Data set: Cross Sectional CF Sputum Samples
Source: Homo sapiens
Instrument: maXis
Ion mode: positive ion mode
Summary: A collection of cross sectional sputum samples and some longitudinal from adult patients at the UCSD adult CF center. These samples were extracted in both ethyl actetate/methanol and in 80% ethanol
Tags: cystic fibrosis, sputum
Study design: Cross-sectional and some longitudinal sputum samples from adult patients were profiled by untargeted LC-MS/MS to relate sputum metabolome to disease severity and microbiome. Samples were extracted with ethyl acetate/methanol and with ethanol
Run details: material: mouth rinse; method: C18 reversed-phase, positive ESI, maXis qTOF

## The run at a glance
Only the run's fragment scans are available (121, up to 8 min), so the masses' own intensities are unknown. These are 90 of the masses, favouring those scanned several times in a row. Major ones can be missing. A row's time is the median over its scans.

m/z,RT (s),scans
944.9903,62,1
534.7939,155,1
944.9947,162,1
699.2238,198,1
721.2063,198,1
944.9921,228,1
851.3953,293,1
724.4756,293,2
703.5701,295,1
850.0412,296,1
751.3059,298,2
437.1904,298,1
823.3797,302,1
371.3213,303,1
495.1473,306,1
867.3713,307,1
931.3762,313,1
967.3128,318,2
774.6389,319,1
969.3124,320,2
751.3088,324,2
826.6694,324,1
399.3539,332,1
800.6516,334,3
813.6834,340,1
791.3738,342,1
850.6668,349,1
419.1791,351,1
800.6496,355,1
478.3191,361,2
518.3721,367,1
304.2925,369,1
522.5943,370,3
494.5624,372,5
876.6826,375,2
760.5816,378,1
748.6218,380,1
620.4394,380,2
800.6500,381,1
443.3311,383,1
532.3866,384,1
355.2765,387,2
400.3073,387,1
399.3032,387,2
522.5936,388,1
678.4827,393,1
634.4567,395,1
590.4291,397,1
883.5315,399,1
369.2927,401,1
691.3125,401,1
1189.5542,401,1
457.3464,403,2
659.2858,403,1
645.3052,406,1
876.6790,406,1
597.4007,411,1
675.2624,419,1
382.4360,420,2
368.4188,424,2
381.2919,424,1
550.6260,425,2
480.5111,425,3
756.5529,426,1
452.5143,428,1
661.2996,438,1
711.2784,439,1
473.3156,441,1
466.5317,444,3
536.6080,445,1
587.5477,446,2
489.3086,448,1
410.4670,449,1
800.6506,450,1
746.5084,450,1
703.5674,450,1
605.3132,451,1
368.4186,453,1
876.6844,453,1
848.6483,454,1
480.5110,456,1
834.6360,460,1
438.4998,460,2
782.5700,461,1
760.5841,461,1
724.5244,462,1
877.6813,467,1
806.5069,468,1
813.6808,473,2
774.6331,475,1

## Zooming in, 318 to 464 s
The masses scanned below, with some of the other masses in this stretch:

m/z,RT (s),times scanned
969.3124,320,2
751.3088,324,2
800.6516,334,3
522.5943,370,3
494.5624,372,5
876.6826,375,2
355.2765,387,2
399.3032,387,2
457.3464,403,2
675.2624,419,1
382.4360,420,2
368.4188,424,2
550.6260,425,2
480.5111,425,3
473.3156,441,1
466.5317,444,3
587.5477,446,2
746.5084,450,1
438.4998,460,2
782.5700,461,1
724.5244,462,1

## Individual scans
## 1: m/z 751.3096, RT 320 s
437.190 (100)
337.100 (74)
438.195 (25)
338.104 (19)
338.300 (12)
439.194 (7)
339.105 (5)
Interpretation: Not annotated.

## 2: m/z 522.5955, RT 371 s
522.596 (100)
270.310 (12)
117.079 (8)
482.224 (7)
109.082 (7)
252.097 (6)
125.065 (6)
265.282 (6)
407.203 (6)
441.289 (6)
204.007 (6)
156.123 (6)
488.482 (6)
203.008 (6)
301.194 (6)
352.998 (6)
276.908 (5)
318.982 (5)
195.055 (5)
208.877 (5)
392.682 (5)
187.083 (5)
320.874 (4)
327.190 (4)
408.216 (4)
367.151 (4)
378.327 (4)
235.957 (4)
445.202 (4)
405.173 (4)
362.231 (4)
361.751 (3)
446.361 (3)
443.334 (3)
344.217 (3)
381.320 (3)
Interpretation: Ion formula probably C36H76N+.

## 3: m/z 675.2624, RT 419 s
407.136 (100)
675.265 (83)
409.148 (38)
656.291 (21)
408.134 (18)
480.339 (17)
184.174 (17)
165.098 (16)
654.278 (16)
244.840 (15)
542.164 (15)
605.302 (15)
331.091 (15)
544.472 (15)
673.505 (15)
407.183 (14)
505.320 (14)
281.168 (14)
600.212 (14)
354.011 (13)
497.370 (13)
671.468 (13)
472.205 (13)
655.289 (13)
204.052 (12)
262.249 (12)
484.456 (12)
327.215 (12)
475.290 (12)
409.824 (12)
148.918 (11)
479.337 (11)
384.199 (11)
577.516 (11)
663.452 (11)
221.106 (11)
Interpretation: Ion formula probably C32H44NaO14+.

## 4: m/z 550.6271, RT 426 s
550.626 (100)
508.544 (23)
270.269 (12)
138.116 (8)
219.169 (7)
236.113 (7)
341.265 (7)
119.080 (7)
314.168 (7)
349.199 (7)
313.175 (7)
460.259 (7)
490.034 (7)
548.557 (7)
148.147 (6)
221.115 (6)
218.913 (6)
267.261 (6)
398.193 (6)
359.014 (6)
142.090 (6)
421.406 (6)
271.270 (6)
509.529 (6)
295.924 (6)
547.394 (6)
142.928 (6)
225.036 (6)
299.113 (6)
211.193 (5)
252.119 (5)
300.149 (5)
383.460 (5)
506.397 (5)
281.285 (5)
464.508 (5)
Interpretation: Ion formula probably C38H80N+. A better scan would help confirm this.

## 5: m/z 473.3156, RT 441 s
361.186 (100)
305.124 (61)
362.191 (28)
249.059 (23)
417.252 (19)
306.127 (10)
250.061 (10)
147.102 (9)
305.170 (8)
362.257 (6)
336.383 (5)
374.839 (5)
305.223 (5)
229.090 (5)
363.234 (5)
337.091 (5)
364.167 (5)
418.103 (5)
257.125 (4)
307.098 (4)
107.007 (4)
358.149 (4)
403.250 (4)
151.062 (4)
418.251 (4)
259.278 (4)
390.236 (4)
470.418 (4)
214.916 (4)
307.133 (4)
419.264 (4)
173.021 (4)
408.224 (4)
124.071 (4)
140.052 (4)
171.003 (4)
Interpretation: Ion formula probably C31H41N2O2+. Much of the strong signal is not assigned to this ion.

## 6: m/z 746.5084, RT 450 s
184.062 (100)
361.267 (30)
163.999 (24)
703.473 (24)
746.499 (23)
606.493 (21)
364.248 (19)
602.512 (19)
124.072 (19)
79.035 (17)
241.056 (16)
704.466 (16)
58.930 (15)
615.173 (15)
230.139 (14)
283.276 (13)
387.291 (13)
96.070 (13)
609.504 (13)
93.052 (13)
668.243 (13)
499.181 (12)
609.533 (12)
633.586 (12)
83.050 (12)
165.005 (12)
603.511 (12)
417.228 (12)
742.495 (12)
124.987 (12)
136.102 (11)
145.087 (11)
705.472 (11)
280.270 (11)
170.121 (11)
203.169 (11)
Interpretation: Small ions: 83.050 C5H7O+.

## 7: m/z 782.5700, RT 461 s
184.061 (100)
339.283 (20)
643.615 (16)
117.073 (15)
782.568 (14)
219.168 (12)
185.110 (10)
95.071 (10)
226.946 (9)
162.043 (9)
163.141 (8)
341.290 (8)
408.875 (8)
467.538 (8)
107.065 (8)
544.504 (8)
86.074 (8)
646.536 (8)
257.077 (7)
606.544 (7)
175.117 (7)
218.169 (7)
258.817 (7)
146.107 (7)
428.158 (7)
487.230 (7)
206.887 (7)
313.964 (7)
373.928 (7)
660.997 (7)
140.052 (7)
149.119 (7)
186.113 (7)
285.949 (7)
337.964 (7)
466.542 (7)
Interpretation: Ion formula probably C44H81NO8P+.
Assigned peaks: 184.061 = C8H10NO4+; 186.113 = C9H16NO3+; 257.077 = C8H18O7P+; 606.544 = C38H72NO4+; 782.568 = C44H81NO8P+ (precursor)

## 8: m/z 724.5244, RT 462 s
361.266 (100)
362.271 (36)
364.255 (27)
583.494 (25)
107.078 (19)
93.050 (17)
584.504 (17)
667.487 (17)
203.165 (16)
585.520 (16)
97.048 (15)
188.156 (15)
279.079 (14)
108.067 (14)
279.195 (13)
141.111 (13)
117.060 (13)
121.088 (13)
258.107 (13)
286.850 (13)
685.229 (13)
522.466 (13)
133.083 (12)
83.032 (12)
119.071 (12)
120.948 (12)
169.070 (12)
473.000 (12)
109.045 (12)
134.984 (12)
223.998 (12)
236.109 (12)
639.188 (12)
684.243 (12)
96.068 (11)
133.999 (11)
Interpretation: Ion formula probably C41H75NO7P+.

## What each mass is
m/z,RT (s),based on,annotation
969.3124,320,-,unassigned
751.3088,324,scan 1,unassigned
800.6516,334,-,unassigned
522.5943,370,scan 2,tentatively C36H76N+
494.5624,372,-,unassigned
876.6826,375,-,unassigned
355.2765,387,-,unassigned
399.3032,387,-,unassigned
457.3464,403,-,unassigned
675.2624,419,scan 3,tentatively C32H44NaO14+
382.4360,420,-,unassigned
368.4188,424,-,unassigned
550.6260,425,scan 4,tentatively C38H80N+
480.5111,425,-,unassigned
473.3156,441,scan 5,tentatively C31H41N2O2+ (the spectrum may be mixed)
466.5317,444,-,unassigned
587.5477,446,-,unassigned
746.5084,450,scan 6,unassigned
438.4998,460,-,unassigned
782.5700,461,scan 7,tentatively C44H81NO8P+
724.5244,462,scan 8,tentatively C41H75NO7P+